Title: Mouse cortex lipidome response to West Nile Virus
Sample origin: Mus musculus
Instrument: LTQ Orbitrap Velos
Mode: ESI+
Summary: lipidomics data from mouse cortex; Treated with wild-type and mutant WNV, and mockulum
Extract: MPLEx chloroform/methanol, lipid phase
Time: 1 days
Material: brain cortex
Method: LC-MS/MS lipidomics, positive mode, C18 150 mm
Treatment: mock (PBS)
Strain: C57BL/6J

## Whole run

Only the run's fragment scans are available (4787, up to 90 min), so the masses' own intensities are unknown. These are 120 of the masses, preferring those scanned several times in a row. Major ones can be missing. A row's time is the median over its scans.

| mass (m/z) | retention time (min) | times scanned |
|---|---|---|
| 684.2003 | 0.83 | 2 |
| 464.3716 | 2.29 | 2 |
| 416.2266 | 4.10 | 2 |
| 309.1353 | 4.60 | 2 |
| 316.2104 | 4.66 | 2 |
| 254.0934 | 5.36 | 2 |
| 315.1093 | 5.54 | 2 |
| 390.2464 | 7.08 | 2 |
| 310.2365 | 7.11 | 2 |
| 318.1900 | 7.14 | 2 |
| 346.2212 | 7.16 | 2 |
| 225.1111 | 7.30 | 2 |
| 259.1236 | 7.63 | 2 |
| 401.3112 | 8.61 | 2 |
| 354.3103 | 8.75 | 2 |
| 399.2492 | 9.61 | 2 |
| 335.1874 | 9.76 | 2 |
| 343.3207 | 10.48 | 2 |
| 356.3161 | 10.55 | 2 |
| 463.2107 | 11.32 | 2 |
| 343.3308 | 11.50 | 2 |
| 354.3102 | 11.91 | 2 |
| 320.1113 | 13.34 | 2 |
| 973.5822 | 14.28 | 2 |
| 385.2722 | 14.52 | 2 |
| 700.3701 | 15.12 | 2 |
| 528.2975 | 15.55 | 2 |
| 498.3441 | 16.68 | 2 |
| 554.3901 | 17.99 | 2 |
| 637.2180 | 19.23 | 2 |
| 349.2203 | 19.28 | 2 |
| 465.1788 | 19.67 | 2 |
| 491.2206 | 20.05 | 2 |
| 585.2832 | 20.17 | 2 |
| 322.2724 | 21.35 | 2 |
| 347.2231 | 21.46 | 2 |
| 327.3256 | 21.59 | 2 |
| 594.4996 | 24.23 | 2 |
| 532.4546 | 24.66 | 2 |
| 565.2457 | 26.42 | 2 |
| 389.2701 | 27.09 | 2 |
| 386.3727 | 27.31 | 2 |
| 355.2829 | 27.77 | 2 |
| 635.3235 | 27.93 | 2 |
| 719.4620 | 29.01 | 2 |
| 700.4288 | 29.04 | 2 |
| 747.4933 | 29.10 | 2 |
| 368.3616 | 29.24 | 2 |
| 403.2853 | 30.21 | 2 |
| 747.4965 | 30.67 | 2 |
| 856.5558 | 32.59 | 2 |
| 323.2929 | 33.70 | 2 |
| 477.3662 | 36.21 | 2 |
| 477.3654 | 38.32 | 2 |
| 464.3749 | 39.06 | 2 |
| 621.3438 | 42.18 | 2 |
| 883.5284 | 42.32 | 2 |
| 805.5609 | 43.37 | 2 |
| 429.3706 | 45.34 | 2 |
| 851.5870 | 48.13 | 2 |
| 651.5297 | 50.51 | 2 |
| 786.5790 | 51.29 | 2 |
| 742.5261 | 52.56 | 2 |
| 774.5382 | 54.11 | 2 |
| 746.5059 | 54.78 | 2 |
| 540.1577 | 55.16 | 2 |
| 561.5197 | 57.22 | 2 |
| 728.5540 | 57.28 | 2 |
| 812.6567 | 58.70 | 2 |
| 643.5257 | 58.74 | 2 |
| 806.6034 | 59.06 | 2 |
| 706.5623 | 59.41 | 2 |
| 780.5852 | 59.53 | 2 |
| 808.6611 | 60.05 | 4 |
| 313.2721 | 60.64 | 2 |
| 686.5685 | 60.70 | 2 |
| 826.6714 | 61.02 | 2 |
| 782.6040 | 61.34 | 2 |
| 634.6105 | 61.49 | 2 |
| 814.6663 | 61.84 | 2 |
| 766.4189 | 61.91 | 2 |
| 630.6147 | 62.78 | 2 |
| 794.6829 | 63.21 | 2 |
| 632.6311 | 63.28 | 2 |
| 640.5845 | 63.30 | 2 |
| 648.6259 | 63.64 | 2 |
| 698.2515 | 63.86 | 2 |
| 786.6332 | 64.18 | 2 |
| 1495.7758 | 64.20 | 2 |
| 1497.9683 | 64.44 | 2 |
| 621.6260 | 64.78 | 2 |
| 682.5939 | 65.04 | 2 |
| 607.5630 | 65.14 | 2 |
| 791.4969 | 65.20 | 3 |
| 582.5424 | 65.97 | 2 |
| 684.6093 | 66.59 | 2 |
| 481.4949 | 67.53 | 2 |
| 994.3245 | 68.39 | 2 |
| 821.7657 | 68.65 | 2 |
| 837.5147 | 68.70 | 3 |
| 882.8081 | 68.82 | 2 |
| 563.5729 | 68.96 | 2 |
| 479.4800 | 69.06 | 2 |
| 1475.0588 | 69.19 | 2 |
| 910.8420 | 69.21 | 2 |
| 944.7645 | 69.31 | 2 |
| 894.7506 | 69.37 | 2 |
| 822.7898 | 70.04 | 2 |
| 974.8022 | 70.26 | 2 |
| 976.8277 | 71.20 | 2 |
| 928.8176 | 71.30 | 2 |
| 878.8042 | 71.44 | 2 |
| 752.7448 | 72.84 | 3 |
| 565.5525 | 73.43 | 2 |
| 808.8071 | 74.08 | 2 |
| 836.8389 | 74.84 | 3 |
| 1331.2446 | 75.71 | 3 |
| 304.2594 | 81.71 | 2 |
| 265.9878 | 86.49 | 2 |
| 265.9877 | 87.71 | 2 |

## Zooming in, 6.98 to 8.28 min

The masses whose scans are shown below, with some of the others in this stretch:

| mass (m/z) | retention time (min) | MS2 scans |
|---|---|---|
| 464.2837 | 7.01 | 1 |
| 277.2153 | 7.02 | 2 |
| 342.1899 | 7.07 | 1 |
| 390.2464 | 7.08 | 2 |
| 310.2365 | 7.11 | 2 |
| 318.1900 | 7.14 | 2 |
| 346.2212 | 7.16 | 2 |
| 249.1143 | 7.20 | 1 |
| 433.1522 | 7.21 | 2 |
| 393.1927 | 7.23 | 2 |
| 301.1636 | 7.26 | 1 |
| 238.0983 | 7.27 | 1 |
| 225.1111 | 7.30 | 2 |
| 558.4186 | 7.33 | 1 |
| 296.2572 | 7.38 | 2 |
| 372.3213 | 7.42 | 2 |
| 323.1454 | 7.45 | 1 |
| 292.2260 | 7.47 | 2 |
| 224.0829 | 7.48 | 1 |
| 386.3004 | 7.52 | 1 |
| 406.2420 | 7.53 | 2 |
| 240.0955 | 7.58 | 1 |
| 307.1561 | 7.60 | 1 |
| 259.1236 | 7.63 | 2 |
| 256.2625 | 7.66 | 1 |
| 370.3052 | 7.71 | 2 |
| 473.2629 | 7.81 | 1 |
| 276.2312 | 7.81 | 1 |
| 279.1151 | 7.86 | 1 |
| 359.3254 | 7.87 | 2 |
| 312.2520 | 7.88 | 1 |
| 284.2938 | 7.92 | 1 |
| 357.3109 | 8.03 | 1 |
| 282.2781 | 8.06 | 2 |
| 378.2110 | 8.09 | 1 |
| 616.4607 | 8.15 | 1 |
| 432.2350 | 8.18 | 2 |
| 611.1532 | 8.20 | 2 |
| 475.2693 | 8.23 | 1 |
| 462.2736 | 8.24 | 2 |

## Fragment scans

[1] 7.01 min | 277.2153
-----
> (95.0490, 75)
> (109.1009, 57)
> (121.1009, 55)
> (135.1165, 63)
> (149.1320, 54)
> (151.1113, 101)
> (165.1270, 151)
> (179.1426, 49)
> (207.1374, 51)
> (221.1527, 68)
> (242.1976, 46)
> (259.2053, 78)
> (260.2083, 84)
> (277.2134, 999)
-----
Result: Losses from the precursor: H2O to 259.2053, C4H8 to 221.1527. Small ions: 149.1320 C11H17+, 135.1165 C10H15+, 121.1009 C9H13+, 109.1009 C8H13+.

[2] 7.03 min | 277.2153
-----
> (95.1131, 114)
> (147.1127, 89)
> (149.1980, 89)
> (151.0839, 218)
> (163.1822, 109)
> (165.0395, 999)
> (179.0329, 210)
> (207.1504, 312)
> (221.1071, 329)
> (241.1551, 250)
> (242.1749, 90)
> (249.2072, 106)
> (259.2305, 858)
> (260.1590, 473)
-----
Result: Composition C18H29O2+; not identified further. This scan alone may not settle the call. Some main peaks are unassigned, so the spectrum may be mixed.

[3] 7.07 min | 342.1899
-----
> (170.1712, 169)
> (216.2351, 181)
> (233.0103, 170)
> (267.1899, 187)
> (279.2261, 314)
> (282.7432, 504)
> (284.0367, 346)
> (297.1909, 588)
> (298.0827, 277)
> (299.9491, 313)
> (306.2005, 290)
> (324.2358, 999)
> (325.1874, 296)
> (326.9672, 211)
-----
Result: Best ion formula, uncertain: C17H28NO6+. This scan alone may not settle the call. Some main peaks are unassigned, so the spectrum may be mixed.

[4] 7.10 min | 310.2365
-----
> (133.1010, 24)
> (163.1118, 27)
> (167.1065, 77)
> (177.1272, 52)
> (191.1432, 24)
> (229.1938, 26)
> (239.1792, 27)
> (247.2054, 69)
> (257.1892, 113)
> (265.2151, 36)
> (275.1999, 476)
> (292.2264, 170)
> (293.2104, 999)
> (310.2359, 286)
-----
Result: Composition C18H32NO3+; not identified further. Estimated probability 0.99.
Assigned peaks:
310.2359: C18H32NO3+ (precursor)
293.2104: C18H29O3+ loss of NH3
292.2264: C18H30NO2+ loss of H2O
275.1999: C18H27O2+ loss of H2O + NH3
257.1892: C18H25O+ loss of 2 H2O + NH3
247.2054: C17H27O+ loss of CH5NO2
177.1272: C12H17O+ loss of C6H15NO2
167.1065: C10H15O2+ loss of C8H17NO

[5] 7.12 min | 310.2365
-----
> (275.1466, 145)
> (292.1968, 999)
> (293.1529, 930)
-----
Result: Best ion formula, uncertain: C18H32NO3+. This ion alone may not settle the call. Some main peaks are unassigned, so the spectrum may be mixed.

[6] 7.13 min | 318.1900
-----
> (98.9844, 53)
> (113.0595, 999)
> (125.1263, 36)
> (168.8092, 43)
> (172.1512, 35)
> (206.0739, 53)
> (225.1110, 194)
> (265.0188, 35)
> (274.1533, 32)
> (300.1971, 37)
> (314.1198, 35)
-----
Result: Best ion formula, uncertain: C15H28NO6+. This scan alone may not settle the call. Estimated probability 0.65.
Assigned peaks:
225.1110: C12H17O4+
113.0595: C6H9O2+

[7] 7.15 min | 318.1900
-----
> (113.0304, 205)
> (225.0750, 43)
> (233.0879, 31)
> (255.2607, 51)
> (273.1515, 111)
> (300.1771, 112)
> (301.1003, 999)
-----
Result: Best ion formula, uncertain: C15H28NO6+. This scan alone may not settle the call. Some main peaks are unassigned, so the spectrum may be mixed.

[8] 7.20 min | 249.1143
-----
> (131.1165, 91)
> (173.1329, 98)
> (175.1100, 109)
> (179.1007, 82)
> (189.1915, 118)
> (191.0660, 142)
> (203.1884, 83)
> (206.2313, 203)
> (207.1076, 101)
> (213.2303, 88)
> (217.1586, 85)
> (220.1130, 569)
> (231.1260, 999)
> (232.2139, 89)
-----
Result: Small ions: 173.1329 C13H17+.

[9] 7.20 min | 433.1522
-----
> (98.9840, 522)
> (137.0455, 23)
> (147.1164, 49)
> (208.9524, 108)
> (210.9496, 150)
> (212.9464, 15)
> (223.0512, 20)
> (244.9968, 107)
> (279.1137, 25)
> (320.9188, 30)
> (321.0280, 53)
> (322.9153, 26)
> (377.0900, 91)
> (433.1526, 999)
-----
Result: Losses from the precursor: C4H8 to 377.0900. Small ions: 147.1164 C11H15+.

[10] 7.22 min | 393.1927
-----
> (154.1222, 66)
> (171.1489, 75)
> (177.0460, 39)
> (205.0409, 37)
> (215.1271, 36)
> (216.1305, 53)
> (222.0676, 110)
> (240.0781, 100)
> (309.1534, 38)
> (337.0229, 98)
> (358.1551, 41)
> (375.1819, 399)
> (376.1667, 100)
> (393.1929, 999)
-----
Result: Losses from the precursor: NH3 to 376.1667, H2O to 375.1819.

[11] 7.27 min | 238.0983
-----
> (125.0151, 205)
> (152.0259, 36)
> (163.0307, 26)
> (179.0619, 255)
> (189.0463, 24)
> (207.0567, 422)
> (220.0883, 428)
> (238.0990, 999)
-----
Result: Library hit: Ketamine; C13H16ClNO; [M+H]+; CNC1(c2ccccc2Cl)CCCCC1=O. Belongs to Benzenoids > Benzene and substituted derivatives.
Assigned peaks:
238.0990: C13H17ClNO+ (precursor)
220.0883: C13H15ClN+ loss of H2O
207.0567: C12H12ClO+ loss of CH5N
189.0463: C12H10Cl+
179.0619: C11H12Cl+ loss of C2H5NO
163.0307: C10H8Cl+ loss of C3H9NO
152.0259: C8H7ClN+ loss of C5H10O
125.0151: C7H6Cl+ chlorobenzyl

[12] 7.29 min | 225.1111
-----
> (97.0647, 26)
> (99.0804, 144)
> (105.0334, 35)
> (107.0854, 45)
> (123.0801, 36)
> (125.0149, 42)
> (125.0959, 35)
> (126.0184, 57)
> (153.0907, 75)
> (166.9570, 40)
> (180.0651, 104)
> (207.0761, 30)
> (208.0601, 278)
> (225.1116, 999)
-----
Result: Best ion formula, uncertain: C12H17O4+.

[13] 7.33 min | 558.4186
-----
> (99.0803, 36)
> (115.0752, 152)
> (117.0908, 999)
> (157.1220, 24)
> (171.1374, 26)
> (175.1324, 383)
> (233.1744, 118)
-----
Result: [M+NH4]+ of C27H56O10; best candidate, uncertain: PPG (9), CC(O)COC(C)COC(C)COC(C)COC(C)COC(C)COC(C)COC(C)COC(C)CO. Estimated probability 0.67. Likely class: Organooxygen compounds.
Assigned peaks:
233.1744: C12H25O4+
175.1324: C9H19O3+
117.0908: C6H13O2+
115.0752: C6H11O2+
Structure candidates for C27H56O10 [M+NH4]+, most likely first:
PPG (9), CC(O)COC(C)COC(C)COC(C)COC(C)COC(C)COC(C)COC(C)COC(C)CO (67%)
something else (33%)

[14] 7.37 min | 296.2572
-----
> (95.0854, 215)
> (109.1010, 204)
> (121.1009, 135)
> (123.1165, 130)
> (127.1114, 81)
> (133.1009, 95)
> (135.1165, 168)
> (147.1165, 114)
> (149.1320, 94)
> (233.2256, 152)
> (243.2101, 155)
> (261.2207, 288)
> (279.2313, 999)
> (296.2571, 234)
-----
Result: Composition C18H34NO2+; not identified further. Estimated probability 1.00.
Assigned peaks:
296.2571: C18H34NO2+ (precursor)
279.2313: C18H31O2+ loss of NH3
261.2207: C18H29O+ loss of H2O + NH3
243.2101: C18H27+ loss of 2 H2O + NH3
233.2256: C17H29+ loss of CH5NO2
149.1320: C11H17+ loss of C7H17NO2
147.1165: C11H15+
135.1165: C10H15+ loss of C8H19NO2
133.1009: C10H13+
127.1114: C8H15O+ loss of C10H19NO
123.1165: C9H15+ loss of C9H19NO2
121.1009: C9H13+ loss of C9H21NO2
109.1010: C8H13+ loss of C10H21NO2
95.0854: C7H11+

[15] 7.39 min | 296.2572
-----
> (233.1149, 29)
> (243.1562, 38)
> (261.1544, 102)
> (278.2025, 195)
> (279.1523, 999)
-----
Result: Composition C18H34NO2+; not identified further. This scan alone may not settle the call. Some main peaks are unassigned, so the spectrum may be mixed.

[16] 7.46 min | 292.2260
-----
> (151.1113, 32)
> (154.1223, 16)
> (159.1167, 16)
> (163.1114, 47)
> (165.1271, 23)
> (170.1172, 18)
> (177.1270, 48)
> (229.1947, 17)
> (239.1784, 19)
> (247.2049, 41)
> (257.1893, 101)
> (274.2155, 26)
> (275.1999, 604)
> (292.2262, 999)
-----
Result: Composition C18H30NO2+; not identified further. Estimated probability 1.00.
Assigned peaks:
292.2262: C18H30NO2+ (precursor)
275.1999: C18H27O2+ loss of NH3
274.2155: C18H28NO+ loss of H2O
257.1893: C18H25O+ loss of H2O + NH3
247.2049: C17H27O+ loss of CH3NO
177.1270: C12H17O+ loss of C6H13NO
163.1114: C11H15O+ loss of C7H15NO
151.1113: C10H15O+ loss of C8H15NO

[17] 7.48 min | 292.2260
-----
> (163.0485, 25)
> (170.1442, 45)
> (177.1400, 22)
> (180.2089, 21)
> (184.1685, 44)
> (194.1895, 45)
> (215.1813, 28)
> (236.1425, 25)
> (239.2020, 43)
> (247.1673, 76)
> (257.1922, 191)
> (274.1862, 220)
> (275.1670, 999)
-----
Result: Best ion formula, uncertain: C18H30NO2+. Some main peaks are unassigned, so the spectrum may be mixed.

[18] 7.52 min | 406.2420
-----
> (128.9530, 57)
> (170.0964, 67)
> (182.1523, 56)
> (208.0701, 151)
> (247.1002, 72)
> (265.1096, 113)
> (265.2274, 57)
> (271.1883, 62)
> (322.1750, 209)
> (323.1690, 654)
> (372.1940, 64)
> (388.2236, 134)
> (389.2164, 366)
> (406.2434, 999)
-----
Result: Losses from the precursor: NH3 to 389.2164. Small ions: 170.0964 C12H12N+.

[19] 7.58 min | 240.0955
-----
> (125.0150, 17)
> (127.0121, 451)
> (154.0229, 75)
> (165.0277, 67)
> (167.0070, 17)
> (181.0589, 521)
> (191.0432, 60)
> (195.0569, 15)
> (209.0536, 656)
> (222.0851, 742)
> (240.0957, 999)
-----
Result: Best ion formula, uncertain: C13H17ClNO+. What was isolated is the M+2 isotope of that ion.

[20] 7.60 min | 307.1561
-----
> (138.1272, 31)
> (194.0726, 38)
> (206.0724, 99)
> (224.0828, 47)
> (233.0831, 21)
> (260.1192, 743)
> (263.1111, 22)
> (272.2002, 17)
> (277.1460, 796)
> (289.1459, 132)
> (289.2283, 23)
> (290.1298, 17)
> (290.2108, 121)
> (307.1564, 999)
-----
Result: Best ion formula, uncertain: C17H24ClN2O+. Estimated probability 0.60.
Assigned peaks:
307.1564: C17H24ClN2O+ (precursor)
289.1459: C17H22ClN2+ loss of H2O
277.1460: C16H22ClN2+ loss of CH2O
260.1192: C16H19ClN+ loss of CH5NO
224.0828: C12H15ClNO+ loss of C5H9N
206.0724: C12H13ClN+ loss of C5H11NO
194.0726: C11H13ClN+ loss of C6H11NO

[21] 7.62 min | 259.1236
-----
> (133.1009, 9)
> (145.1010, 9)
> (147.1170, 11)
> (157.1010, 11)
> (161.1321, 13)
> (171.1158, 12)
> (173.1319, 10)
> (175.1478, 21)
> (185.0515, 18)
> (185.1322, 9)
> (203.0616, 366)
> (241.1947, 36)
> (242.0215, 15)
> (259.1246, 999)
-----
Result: Losses from the precursor: C4H8 to 203.0616. Candidate ion formulas, none certain: C17H20Cl+ 0.64. Under C17H20Cl+: fragment formulas: 203.0616 C13H12Cl+, 175.1478 C13H19+.

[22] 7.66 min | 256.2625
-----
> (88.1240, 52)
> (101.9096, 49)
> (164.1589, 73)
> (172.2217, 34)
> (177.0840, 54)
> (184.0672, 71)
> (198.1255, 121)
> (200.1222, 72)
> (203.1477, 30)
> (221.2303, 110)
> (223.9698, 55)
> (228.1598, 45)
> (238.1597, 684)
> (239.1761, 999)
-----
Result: Best ion formula, uncertain: C16H34NO+. This scan alone may not settle the call. Some main peaks are unassigned, so the spectrum may be mixed.

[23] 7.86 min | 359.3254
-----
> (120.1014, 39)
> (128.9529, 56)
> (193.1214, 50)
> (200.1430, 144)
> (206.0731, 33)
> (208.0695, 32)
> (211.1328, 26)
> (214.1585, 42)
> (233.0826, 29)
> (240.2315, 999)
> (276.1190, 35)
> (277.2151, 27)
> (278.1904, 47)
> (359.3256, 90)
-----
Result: Candidate ion formulas, none certain: C20H43N2O3+ 0.27.

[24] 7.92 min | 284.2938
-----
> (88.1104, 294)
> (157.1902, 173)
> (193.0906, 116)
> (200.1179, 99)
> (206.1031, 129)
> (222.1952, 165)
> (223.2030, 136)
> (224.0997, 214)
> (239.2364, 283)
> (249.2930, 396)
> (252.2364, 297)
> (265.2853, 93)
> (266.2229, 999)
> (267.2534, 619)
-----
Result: Best ion formula, uncertain: C18H38NO+. Some main peaks are unassigned, so the spectrum may be mixed.

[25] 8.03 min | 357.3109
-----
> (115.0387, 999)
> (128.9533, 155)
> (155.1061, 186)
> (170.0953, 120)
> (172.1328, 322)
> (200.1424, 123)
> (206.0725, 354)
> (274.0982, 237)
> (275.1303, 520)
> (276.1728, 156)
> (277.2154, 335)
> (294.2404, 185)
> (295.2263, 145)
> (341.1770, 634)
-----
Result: Small ions: 115.0387 C5H7O3+.

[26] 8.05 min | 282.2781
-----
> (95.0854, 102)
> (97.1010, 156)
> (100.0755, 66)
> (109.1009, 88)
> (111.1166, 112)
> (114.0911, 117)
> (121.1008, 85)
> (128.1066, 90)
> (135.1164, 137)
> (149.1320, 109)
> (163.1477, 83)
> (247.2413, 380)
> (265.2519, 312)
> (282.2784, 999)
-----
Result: A weak lead: FA 18:1 amide, C18H35NO, [M+H]+. Estimated probability 0.50.
Assigned peaks:
282.2784: C18H36NO+ (precursor)
265.2519: C18H33O+ loss of NH3
247.2413: C18H31+ loss of H2O + NH3
149.1320: C11H17+
135.1164: C10H15+
128.1066: C7H14NO+ loss of C11H22
121.1008: C9H13+
114.0911: C6H12NO+ loss of C12H24
111.1166: C8H15+ loss of C10H21NO
109.1009: C8H13+ loss of C10H23NO
100.0755: C5H10NO+ loss of C13H26
97.1010: C7H13+ loss of C11H23NO
95.0854: C7H11+ loss of C11H25NO

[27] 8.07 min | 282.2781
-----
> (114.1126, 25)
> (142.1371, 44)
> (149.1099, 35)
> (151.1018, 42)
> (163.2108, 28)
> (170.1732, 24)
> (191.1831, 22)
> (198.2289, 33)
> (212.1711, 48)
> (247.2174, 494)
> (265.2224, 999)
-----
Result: Composition C18H36NO+; not identified further. This scan alone may not settle the call. Some main peaks are unassigned, so the spectrum may be mixed.

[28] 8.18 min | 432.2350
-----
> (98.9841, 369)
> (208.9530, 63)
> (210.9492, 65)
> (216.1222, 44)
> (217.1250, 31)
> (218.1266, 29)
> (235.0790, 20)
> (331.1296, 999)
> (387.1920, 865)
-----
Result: Best ion formula, uncertain: C24H34NO6+. This scan alone may not settle the call. Some main peaks are unassigned, so the spectrum may be mixed.

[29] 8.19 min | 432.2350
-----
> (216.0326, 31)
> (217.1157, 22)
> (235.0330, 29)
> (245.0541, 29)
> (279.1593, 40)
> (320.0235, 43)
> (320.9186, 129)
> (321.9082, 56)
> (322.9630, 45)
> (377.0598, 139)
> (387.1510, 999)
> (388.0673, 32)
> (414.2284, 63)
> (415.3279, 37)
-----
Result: Best ion formula, uncertain: C24H34NO6+. This scan alone may not settle the call. Some main peaks are unassigned, so the spectrum may be mixed.

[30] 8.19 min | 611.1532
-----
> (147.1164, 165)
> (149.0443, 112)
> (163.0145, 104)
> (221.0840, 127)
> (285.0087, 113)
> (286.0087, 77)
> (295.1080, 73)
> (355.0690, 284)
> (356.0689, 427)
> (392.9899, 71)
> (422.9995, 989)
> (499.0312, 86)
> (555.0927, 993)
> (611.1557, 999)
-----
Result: Losses from the precursor: C4H8 to 555.0927. Small ions: 147.1164 C11H15+.

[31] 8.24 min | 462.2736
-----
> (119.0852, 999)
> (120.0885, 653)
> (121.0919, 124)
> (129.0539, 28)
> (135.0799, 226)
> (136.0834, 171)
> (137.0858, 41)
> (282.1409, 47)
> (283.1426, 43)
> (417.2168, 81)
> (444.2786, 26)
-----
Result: Small ions: 119.0852 C9H11+. Candidate ion formulas, none certain: C28H36N3O3+ 0.42.

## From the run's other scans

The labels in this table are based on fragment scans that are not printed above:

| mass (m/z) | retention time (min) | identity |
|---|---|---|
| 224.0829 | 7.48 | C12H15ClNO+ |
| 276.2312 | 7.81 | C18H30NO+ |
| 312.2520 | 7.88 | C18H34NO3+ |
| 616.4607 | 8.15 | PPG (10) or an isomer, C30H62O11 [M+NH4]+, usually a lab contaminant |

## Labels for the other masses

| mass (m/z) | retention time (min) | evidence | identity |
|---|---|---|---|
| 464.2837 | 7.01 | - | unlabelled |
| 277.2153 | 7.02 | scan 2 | probably C18H29O2+ (the spectrum may be mixed) |
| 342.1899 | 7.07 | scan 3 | tentatively C17H28NO6+ (the spectrum may be mixed) |
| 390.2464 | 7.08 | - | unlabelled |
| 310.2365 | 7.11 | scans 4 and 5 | C18H32NO3+ |
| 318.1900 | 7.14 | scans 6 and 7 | tentatively C15H28NO6+ |
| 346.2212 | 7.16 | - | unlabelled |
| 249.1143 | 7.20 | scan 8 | unlabelled |
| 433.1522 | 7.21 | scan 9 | unlabelled |
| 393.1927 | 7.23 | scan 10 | unlabelled |
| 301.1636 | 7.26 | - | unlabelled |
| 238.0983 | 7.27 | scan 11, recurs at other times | putatively Ketamine, C13H16ClNO [M+H]+ (perhaps background, or a peak's tail) |
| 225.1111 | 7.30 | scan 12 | tentatively C12H17O4+ |
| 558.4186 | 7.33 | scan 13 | tentatively PPG (9), C27H56O10 [M+NH4]+, usually a lab contaminant |
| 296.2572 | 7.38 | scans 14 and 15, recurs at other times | C18H34NO2+ (perhaps background, or a peak's tail) |
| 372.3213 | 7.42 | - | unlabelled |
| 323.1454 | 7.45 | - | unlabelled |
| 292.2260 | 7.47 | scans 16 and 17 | C18H30NO2+ |
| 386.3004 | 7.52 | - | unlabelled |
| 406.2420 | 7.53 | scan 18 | unlabelled |
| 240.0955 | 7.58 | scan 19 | perhaps an isotope peak of C13H17ClNO+ |
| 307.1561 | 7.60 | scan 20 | tentatively C17H24ClN2O+ |
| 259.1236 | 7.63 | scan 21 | unlabelled |
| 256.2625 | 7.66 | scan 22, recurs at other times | tentatively C16H34NO+ (the spectrum may be mixed) (perhaps background, or a peak's tail) |
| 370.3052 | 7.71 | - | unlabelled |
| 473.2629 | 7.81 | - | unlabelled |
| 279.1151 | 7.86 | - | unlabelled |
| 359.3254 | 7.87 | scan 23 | unlabelled |
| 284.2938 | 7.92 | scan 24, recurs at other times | tentatively C18H38NO+ (the spectrum may be mixed) (perhaps background, or a peak's tail) |
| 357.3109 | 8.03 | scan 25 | unlabelled |
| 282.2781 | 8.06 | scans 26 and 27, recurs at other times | tentatively FA 18:1 amide, C18H35NO [M+H]+, usually a lab contaminant (perhaps background, or a peak's tail) |
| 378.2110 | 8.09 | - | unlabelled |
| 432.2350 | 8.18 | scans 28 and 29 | tentatively C24H34NO6+ (the spectrum may be mixed) |
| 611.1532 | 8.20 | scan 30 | unlabelled |
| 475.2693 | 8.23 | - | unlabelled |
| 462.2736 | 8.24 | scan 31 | unlabelled |